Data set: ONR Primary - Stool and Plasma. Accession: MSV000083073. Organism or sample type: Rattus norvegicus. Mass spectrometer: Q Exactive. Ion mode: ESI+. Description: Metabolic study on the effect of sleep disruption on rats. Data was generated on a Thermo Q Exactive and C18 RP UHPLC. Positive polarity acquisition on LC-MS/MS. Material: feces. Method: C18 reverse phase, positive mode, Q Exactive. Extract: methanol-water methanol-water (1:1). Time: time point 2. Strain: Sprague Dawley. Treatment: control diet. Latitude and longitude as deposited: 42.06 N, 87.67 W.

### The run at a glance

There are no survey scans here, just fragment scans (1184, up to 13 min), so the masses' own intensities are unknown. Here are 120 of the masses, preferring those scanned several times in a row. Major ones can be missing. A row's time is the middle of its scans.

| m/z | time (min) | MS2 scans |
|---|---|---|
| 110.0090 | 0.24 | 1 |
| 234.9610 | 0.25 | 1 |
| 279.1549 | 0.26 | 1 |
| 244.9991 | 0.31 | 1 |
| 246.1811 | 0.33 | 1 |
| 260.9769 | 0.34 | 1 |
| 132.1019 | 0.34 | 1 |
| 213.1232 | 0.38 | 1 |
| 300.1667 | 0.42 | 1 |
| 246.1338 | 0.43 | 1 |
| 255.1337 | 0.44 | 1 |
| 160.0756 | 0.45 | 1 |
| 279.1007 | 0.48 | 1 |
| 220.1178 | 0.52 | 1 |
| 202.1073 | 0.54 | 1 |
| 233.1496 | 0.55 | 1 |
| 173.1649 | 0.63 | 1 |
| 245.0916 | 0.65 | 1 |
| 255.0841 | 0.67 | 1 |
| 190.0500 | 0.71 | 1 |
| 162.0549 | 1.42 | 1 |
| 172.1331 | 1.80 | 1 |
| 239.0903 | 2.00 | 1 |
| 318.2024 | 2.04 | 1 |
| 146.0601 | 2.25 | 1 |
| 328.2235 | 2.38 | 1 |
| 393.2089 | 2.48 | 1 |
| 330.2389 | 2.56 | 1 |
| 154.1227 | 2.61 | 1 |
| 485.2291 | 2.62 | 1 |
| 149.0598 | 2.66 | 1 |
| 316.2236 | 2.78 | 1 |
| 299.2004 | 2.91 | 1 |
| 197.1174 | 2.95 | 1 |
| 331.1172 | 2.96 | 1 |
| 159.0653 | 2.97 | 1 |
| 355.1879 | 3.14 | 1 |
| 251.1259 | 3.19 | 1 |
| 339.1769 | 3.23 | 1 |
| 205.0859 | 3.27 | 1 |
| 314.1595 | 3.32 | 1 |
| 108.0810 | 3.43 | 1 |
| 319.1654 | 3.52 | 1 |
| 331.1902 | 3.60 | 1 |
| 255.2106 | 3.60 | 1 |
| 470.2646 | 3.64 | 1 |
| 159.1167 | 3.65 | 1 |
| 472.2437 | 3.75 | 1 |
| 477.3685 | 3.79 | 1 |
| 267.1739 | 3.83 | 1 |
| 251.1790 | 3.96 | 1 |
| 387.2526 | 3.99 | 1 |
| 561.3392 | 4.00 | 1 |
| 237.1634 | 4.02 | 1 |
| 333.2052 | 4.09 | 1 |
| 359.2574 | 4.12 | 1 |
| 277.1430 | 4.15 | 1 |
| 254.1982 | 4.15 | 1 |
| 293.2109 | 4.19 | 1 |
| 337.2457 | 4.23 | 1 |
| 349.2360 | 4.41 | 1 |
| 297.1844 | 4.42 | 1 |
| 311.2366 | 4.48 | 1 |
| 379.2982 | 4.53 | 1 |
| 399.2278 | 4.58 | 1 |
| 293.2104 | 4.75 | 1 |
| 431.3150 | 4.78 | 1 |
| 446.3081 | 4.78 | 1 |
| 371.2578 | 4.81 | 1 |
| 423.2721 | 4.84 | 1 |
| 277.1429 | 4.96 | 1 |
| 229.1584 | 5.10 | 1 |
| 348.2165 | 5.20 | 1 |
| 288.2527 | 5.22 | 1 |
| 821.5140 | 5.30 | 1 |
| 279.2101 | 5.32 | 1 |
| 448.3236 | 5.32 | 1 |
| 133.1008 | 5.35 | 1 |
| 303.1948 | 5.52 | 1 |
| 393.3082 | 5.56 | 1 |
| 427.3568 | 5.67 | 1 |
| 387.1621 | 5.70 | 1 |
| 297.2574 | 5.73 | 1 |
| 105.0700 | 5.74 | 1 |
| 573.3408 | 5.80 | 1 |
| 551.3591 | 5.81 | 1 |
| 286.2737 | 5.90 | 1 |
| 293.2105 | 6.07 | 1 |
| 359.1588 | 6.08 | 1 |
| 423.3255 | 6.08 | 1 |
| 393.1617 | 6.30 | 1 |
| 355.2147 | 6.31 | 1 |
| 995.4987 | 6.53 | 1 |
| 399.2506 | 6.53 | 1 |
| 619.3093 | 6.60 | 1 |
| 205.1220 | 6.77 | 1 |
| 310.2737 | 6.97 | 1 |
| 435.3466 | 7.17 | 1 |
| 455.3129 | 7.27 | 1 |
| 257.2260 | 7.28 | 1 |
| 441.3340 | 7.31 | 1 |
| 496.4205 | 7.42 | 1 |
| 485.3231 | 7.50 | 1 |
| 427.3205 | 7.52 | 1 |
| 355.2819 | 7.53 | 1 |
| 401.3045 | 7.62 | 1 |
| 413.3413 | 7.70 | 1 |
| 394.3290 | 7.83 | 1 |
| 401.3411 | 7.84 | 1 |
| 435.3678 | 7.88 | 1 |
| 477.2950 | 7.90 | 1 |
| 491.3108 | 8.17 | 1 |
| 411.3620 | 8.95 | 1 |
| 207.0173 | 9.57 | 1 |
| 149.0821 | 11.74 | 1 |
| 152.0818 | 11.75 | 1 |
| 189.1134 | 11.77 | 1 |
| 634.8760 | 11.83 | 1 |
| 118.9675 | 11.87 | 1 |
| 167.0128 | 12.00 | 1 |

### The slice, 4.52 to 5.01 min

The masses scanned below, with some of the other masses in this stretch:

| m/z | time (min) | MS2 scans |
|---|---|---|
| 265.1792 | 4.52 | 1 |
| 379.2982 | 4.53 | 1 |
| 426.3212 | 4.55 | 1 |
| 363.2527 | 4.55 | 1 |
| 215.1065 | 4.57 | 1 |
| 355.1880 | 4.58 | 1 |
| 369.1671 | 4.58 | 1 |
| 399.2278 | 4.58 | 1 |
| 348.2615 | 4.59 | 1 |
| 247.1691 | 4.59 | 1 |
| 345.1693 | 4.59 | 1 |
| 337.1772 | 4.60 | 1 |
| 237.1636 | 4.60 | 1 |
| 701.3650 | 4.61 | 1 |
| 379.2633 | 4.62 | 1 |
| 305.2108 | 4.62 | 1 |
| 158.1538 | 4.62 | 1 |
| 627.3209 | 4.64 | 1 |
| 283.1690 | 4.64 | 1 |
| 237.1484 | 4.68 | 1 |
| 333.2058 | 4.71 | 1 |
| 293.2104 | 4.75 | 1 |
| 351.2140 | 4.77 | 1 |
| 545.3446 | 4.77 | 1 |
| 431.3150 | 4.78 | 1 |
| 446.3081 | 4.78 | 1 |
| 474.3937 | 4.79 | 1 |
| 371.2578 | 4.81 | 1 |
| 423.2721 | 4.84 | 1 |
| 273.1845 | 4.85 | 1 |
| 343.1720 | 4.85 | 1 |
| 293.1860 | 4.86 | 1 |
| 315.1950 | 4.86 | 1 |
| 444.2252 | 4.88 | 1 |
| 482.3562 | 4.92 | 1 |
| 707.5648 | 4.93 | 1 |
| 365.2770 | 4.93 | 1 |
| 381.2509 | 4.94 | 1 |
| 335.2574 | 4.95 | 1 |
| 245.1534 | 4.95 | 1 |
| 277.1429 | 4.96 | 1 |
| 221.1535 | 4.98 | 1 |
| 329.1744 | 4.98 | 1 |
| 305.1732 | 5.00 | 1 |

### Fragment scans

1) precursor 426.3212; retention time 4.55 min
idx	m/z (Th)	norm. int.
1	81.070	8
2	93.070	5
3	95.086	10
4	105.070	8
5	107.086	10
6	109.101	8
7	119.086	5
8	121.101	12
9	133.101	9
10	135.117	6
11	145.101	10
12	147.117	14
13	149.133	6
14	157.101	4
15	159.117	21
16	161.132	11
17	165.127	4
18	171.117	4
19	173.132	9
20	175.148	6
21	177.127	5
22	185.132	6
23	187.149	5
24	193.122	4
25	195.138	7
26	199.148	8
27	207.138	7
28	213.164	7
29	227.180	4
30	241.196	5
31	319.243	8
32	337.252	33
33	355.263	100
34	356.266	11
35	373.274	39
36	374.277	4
Level 3: C24H40O5 | [M+NH4]+ | cholic acid or isomer | CC(CCC(=O)O)C1CCC2C3C(O)CC4CC(O)CCC4(C)C3CC(O)C12C.
Assigned peaks:
  81.070 C6H9+
  93.070 C7H9+
  95.086 C7H11+
  105.070 C8H9+
  107.086 C8H11+
  109.101 C8H13+
  119.086 C9H11+
  121.101 C9H13+
  133.101 C10H13+
  135.117 C10H15+
  145.101 C11H13+
  147.117 C11H15+
  149.133 C11H17+
  159.117 C12H15+
  161.132 C12H17+
  173.132 C13H17+
  175.148 C13H19+
  185.132 C14H17+
  187.149 C14H19+
  199.148 C15H19+
  207.138 C13H19O2+
  213.164 C16H21+
  227.180 C17H23+
  337.252 C24H33O+
  355.263 C24H35O2+
  373.274 C24H37O3+ loss of 2 H2O + NH3

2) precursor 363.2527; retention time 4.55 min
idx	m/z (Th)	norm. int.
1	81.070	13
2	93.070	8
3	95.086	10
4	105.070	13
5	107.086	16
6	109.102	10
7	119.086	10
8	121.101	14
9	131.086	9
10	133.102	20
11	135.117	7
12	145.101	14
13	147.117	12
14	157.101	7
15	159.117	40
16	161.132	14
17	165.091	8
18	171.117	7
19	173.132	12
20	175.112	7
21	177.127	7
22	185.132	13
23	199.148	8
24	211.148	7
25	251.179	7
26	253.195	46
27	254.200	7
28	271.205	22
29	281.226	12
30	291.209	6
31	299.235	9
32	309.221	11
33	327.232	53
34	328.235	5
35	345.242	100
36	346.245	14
Level 3: related to the [M+H]+ ion of Digitoxigenin, CC12CCC(O)CC1CCC1C2CCC2(C)C(C3=CC(=O)OC3)CCC12O, with -C (-12.0000 Da). So [M+H]+ of C22H34O4. Treat the relationship as a lead only.
Assigned peaks:
  81.070 C6H9+
  93.070 C7H9+
  95.086 C7H11+
  105.070 C8H9+
  107.086 C8H11+
  109.102 C8H13+
  119.086 C9H11+
  121.101 C9H13+
  131.086 C10H11+
  133.102 C10H13+
  135.117 C10H15+
  145.101 C11H13+
  147.117 C11H15+
  157.101 C12H13+
  159.117 C12H15+
  161.132 C12H17+
  165.091 C10H13O2+
  171.117 C13H15+
  173.132 C13H17+
  175.112 C12H15O+
  185.132 C14H17+
  199.148 C15H19+
  281.226 C21H29+
  309.221 C22H29O+ loss of 3 H2O
  327.232 C22H31O2+ loss of 2 H2O
  345.242 C22H33O3+ loss of H2O

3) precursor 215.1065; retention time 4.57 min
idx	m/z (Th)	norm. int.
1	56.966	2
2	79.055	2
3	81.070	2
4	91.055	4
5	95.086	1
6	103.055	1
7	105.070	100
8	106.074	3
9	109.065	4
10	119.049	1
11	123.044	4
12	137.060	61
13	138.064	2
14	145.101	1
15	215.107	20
Ion formula C14H15O2+; adduct and structure open.
Assigned peaks:
  105.070 C8H9+
  109.065 C7H9O+
  123.044 C7H7O2+ loss of C7H8
  137.060 C8H9O2+ loss of C6H6
  215.107 C14H15O2+ (precursor)

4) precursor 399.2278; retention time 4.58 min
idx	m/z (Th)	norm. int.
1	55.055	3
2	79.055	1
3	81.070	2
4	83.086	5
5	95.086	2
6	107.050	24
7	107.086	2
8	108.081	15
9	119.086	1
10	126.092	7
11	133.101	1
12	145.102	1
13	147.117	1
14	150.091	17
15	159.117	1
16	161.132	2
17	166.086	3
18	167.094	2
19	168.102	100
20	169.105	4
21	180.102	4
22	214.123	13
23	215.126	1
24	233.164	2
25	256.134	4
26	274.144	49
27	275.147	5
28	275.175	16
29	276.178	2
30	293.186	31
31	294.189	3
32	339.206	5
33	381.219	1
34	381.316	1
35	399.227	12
C23H31N2O4+; most likely C23H30N2O4 as [M+H]+. No structure assigned.
Assigned peaks:
  83.086 C6H11+
  107.050 C7H7O+
  108.081 C7H10N+
  126.092 C7H12NO+
  150.091 C9H12NO+
  168.102 C9H14NO2+
  180.102 C10H14NO2+
  214.123 C14H16NO+
  274.144 C16H20NO3+
  275.175 C16H23N2O2+
  293.186 C16H25N2O3+
  339.206 C21H27N2O2+ loss of C2H4O2
  399.227 C23H31N2O4+ (precursor)

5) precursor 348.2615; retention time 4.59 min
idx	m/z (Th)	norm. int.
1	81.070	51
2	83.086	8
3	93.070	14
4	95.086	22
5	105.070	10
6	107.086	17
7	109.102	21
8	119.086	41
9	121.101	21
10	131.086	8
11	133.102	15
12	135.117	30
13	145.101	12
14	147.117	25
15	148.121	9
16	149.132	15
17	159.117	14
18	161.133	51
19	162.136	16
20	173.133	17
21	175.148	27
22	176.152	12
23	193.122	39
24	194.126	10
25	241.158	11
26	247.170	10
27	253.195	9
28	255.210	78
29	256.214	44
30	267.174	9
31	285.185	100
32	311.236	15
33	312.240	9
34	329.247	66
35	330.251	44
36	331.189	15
Neutral losses: H2O to 330.251. By mass alone: 149.132 C11H17+, 147.117 C11H15+, 145.101 C11H13+, 135.117 C10H15+, 133.102 C10H13+, 131.086 C10H11+, 121.101 C9H13+, 119.086 C9H11+, 109.102 C8H13+, 107.086 C8H11+, 105.070 C8H9+, 95.086 C7H11+, 93.070 C7H9+, 81.070 C6H9+. No confident formula. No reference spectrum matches.

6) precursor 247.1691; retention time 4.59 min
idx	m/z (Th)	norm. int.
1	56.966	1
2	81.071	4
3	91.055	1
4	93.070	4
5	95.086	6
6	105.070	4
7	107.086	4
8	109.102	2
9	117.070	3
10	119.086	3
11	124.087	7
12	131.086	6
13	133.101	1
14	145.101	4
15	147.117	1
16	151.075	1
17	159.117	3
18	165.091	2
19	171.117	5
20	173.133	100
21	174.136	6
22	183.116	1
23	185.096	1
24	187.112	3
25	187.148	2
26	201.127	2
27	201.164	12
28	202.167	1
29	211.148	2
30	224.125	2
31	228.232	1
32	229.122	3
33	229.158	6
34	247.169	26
Ion formula C16H23O2+; adduct and structure open.
Assigned peaks:
  81.071 C6H9+
  93.070 C7H9+
  95.086 C7H11+
  105.070 C8H9+
  107.086 C8H11+
  131.086 C10H11+
  145.101 C11H13+
  171.117 C13H15+ loss of C3H8O2
  173.133 C13H17+ loss of C3H6O2
  201.164 C15H21+ loss of CH2O2
  229.158 C16H21O+ loss of H2O
  247.169 C16H23O2+ (precursor)

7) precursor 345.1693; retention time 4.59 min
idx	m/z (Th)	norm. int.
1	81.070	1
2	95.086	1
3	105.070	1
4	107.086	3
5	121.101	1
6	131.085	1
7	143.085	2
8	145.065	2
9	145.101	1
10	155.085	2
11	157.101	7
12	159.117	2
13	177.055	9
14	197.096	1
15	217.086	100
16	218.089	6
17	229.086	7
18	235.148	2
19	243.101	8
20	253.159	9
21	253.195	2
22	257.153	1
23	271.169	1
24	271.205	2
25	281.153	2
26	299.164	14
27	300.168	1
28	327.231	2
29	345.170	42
Ion formula C20H25O5+; adduct and structure open.
Assigned peaks:
  157.101 C12H13+
  177.055 C10H9O3+
  217.086 C13H13O3+
  229.086 C14H13O3+
  243.101 C15H15O3+
  253.159 C18H21O+ loss of C2H4O4
  299.164 C19H23O3+ loss of CH2O2
  345.170 C20H25O5+ (precursor)

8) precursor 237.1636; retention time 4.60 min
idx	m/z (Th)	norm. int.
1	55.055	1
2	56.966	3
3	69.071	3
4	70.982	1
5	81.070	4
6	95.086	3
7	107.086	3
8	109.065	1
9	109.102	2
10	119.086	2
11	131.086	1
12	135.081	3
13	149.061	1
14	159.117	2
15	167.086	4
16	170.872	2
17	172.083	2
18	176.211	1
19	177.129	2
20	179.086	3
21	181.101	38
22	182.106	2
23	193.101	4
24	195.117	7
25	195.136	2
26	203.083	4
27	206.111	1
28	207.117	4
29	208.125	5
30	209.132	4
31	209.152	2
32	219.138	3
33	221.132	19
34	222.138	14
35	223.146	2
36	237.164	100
Ion formula C18H21+; adduct and structure open.
Assigned peaks:
  69.071 C5H9+
  81.070 C6H9+
  95.086 C7H11+
  107.086 C8H11+
  109.102 C8H13+
  119.086 C9H11+
  159.117 C12H15+ loss of C6H6
  167.086 C13H11+ loss of C5H10
  179.086 C14H11+ loss of C4H10
  181.101 C14H13+ loss of C4H8
  193.101 C15H13+ loss of C3H8
  195.117 C15H15+ loss of C3H6
  207.117 C16H15+ loss of C2H6
  208.125 C16H16+•
  221.132 C17H17+ loss of CH4
  237.164 C18H21+ (precursor)

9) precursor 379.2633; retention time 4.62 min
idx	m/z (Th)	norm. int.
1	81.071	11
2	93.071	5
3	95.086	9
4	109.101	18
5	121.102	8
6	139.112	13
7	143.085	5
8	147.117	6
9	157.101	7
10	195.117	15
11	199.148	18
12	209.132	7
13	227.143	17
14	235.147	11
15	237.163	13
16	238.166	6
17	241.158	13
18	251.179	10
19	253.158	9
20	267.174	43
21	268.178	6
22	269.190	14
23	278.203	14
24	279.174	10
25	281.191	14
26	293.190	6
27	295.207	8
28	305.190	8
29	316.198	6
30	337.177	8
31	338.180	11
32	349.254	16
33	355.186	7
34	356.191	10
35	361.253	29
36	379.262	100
Precursor ion composition C26H35O2+; no structure assigned.
Assigned peaks:
  81.071 C6H9+
  93.071 C7H9+
  95.086 C7H11+
  109.101 C8H13+
  121.102 C9H13+
  139.112 C9H15O+
  143.085 C11H11+
  147.117 C11H15+
  157.101 C12H13+
  195.117 C15H15+
  199.148 C15H19+
  209.132 C16H17+
  227.143 C16H19O+
  235.147 C18H19+
  237.163 C18H21+
  241.158 C17H21O+
  251.179 C19H23+
  253.158 C18H21O+
  267.174 C19H23O+
  269.190 C19H25O+
  278.203 C21H26+•
  279.174 C20H23O+
  281.191 C20H25O+ loss of C6H10O
  293.190 C21H25O+ loss of C5H10O
  305.190 C22H25O+ loss of C4H10O
  349.254 C25H33O+ loss of CH2O
  361.253 C26H33O+ loss of H2O
  379.262 C26H35O2+ (precursor)

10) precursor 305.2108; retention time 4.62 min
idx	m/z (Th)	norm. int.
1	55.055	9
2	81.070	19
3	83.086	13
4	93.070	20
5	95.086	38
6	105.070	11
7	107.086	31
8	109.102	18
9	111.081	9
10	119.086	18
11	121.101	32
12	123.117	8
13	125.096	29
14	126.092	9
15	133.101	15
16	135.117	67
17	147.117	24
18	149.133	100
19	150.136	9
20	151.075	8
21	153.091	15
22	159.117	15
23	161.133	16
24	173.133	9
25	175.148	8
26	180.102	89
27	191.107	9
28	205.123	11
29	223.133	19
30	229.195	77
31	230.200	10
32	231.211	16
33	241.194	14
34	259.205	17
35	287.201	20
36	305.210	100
Ion formula C19H29O3+; adduct and structure open.
Assigned peaks:
  55.055 C4H7+
  81.070 C6H9+
  83.086 C6H11+
  93.070 C7H9+
  95.086 C7H11+
  105.070 C8H9+
  107.086 C8H11+
  109.102 C8H13+
  111.081 C7H11O+
  119.086 C9H11+
  121.101 C9H13+
  123.117 C9H15+
  125.096 C8H13O+
  133.101 C10H13+
  135.117 C10H15+
  147.117 C11H15+
  149.133 C11H17+
  151.075 C9H11O2+
  153.091 C9H13O2+
  159.117 C12H15+
  161.133 C12H17+
  173.133 C13H17+
  175.148 C13H19+
  191.107 C12H15O2+
  205.123 C13H17O2+
  223.133 C13H19O3+ loss of C6H10
  229.195 C17H25+ loss of C2H4O3
  231.211 C17H27+ loss of C2H2O3
  241.194 C18H25+ loss of CH2O2 + H2O
  287.201 C19H27O2+ loss of H2O
  305.210 C19H29O3+ (precursor)

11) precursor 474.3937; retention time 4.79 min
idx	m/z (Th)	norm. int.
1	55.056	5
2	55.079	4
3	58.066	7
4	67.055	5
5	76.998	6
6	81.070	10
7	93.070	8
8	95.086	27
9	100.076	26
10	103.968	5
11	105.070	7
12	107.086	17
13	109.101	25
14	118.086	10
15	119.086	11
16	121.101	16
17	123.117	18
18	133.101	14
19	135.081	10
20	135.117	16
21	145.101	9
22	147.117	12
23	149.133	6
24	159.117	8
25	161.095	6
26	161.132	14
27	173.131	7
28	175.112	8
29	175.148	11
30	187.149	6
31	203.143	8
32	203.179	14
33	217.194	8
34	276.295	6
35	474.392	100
Ion formula C30H52NO3+; adduct and structure open.
Assigned peaks:
  67.055 C5H7+
  81.070 C6H9+
  93.070 C7H9+
  95.086 C7H11+
  105.070 C8H9+
  107.086 C8H11+
  109.101 C8H13+
  119.086 C9H11+
  121.101 C9H13+
  123.117 C9H15+
  133.101 C10H13+
  135.081 C9H11O+
  135.117 C10H15+
  145.101 C11H13+
  147.117 C11H15+
  149.133 C11H17+
  159.117 C12H15+
  161.132 C12H17+
  175.112 C12H15O+
  175.148 C13H19+
  187.149 C14H19+
  203.143 C14H19O+
  203.179 C15H23+
  474.392 C30H52NO3+ (precursor)

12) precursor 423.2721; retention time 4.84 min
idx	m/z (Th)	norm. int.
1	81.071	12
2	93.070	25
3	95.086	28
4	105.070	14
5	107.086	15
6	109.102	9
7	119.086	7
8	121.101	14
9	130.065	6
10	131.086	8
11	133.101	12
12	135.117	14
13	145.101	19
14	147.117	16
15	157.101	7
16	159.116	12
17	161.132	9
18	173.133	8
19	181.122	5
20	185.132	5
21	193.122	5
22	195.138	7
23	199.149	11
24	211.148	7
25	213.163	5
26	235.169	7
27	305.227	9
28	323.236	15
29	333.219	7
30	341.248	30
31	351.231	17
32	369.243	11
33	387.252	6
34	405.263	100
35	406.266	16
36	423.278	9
C24H39O6+; most likely C24H38O6 as [M+H]+. No structure assigned.
Assigned peaks:
  81.071 C6H9+
  93.070 C7H9+
  95.086 C7H11+
  105.070 C8H9+
  107.086 C8H11+
  109.102 C8H13+
  119.086 C9H11+
  121.101 C9H13+
  131.086 C10H11+
  133.101 C10H13+
  135.117 C10H15+
  145.101 C11H13+
  147.117 C11H15+
  157.101 C12H13+
  159.116 C12H15+
  161.132 C12H17+
  173.133 C13H17+
  181.122 C11H17O2+
  185.132 C14H17+
  193.122 C12H17O2+
  195.138 C12H19O2+
  199.149 C15H19+
  211.148 C16H19+
  213.163 C16H21+
  235.169 C15H23O2+
  305.227 C23H29+
  323.236 C23H31O+
  341.248 C23H33O2+
  369.243 C24H33O3+ loss of 3 H2O
  405.263 C24H37O5+ loss of H2O
  423.278 C24H39O6+ (precursor)

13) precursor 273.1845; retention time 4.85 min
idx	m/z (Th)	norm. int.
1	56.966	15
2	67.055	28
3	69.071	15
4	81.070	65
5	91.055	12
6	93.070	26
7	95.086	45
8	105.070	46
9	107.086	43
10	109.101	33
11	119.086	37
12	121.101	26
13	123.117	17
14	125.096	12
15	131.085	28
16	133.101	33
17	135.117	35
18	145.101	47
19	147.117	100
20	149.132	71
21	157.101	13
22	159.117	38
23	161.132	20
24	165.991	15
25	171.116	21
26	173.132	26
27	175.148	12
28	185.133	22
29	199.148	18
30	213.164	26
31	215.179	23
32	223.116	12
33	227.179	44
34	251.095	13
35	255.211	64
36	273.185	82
Best ion formula, uncertain: C18H25O2+.
Assigned peaks:
  67.055 C5H7+
  69.071 C5H9+
  81.070 C6H9+
  91.055 C7H7+
  93.070 C7H9+
  95.086 C7H11+
  105.070 C8H9+
  107.086 C8H11+
  109.101 C8H13+
  119.086 C9H11+
  121.101 C9H13+
  123.117 C9H15+
  125.096 C8H13O+
  131.085 C10H11+
  133.101 C10H13+
  135.117 C10H15+
  145.101 C11H13+
  147.117 C11H15+
  149.132 C11H17+
  157.101 C12H13+
  159.117 C12H15+
  161.132 C12H17+
  171.116 C13H15+
  173.132 C13H17+
  175.148 C13H19+ loss of C5H6O2
  185.133 C14H17+ loss of C4H8O2
  199.148 C15H19+ loss of C3H6O2
  213.164 C16H21+ loss of C2H4O2
  215.179 C16H23+ loss of C2H2O2
  227.179 C17H23+ loss of CH2O2
  273.185 C18H25O2+ (precursor)

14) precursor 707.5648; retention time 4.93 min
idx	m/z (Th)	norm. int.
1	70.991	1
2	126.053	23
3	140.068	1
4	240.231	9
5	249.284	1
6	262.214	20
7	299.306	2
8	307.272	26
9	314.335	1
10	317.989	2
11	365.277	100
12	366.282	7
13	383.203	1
Ion formula C38H76N4NaO6+; adduct and structure open.
Assigned peaks:
  126.053 C4H9NNaO2+
  262.214 C15H29NNaO+

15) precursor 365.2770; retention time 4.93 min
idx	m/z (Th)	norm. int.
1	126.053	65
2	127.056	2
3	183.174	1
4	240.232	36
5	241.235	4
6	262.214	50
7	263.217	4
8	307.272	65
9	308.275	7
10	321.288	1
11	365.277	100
Lauramidopropyl betaine, CCCCCCCCCCCC(=O)NCCC[N+](C)(C)CC(=O)[O-] or a close isomer (C19H38N2O3, [M+Na]+).
Assigned peaks:
  126.053 C4H9NNaO2+
  240.232 C15H30NO+
  262.214 C15H29NNaO+
  307.272 C17H36N2NaO+ loss of C2H2O2
  365.277 C19H38N2NaO3+ (precursor)

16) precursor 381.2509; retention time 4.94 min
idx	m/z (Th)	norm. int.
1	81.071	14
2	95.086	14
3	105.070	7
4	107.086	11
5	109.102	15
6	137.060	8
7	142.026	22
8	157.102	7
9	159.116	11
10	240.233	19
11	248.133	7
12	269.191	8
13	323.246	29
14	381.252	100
Appears at about the same time as scan 15, and the two masses fit one molecule, C19H38N2O3, as [M+Na]+ there and [M+K]+ here. [M+K]+ of C19H38N2O3; a weak lead is Lauramidopropyl betaine, CCCCCCCCCCCC(=O)NCCC[N+](C)(C)CC(=O)[O-] or something close to it. Another ion of the same compound would help confirm this.
Assigned peaks:
  81.071 C6H9+
  95.086 C7H11+
  105.070 C8H9+
  107.086 C8H11+
  109.102 C8H13+
  137.060 C8H9O2+
  142.026 C4H9KNO2+
  157.102 C12H13+
  159.116 C12H15+
  240.233 C15H30NO+
  323.246 C17H36KN2O+ loss of C2H2O2
  381.252 C19H38KN2O3+ (precursor)

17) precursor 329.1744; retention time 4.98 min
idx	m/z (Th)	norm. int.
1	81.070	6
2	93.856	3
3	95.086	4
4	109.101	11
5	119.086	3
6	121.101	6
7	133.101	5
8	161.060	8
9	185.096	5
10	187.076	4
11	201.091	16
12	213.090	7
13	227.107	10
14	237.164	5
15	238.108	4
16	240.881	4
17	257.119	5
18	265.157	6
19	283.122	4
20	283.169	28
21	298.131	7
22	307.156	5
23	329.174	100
Ion formula C20H25O4+; adduct and structure open.
Assigned peaks:
  81.070 C6H9+
  95.086 C7H11+
  109.101 C8H13+
  119.086 C9H11+
  121.101 C9H13+
  133.101 C10H13+
  161.060 C10H9O2+
  185.096 C13H13O+
  187.076 C12H11O2+
  201.091 C13H13O2+
  213.090 C14H13O2+
  227.107 C15H15O2+
  237.164 C18H21+ loss of C2H4O4
  283.169 C19H23O2+ loss of CH2O2
  329.174 C20H25O4+ (precursor)

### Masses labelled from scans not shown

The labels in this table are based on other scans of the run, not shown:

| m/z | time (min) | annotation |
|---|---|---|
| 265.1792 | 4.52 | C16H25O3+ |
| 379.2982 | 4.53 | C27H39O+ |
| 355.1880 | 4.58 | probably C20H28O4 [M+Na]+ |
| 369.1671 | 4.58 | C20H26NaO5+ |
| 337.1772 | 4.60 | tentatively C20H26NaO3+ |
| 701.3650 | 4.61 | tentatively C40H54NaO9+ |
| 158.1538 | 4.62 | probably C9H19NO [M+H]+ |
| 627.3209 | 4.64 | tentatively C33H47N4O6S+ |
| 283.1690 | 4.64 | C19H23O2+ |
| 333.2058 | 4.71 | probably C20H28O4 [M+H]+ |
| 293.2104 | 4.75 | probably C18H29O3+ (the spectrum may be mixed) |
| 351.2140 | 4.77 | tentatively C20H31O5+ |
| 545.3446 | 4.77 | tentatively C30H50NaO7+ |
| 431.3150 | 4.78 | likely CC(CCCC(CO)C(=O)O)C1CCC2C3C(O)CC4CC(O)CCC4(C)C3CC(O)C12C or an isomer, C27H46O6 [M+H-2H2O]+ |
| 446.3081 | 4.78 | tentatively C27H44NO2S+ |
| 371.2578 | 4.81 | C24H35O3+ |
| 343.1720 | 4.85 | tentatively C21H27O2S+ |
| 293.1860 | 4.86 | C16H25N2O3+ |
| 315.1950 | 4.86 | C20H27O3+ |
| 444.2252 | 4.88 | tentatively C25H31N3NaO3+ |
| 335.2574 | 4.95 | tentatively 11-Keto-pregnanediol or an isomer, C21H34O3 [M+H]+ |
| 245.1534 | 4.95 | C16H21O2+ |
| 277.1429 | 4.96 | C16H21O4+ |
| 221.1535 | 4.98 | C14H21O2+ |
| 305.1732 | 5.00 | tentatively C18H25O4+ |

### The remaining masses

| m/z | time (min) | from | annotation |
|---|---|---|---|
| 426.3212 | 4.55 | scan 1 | tentatively cholic acid or an isomer, C24H40O5 [M+NH4]+ |
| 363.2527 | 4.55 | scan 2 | probably C22H34O4 [M+H]+ |
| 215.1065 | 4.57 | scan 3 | C14H15O2+ |
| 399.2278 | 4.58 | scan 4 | probably C23H30N2O4 [M+H]+ |
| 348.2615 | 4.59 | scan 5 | unlabelled |
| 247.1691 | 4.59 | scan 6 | C16H23O2+ |
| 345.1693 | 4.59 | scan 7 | C20H25O5+ |
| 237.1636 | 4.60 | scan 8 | C18H21+ |
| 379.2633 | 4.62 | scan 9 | C26H35O2+ |
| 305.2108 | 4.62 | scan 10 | C19H29O3+ |
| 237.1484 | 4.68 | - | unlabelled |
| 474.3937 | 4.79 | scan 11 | C30H52NO3+ |
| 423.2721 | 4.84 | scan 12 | probably C24H38O6 [M+H]+ |
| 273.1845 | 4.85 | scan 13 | tentatively C18H25O2+ |
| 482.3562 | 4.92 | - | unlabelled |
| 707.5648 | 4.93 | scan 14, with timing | probably [2M+Na]+ of the molecule that gives 365.2770 (Lauramidopropyl betaine or an isomer), usually a lab contaminant |
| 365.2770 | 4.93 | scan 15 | Lauramidopropyl betaine or an isomer, C19H38N2O3 [M+Na]+, usually a lab contaminant |
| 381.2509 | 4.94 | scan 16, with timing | probably [M+K]+ of the molecule that gives 365.2770 (Lauramidopropyl betaine or an isomer), usually a lab contaminant |
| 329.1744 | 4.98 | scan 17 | C20H25O4+ |

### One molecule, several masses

- At 4.93 min, 3 masses probably come from one molecule, Lauramidopropyl betaine or an isomer (C19H38N2O3), usually a lab contaminant: 365.2770 [M+Na]+, 381.2509 [M+K]+ and 707.5648 [2M+Na]+.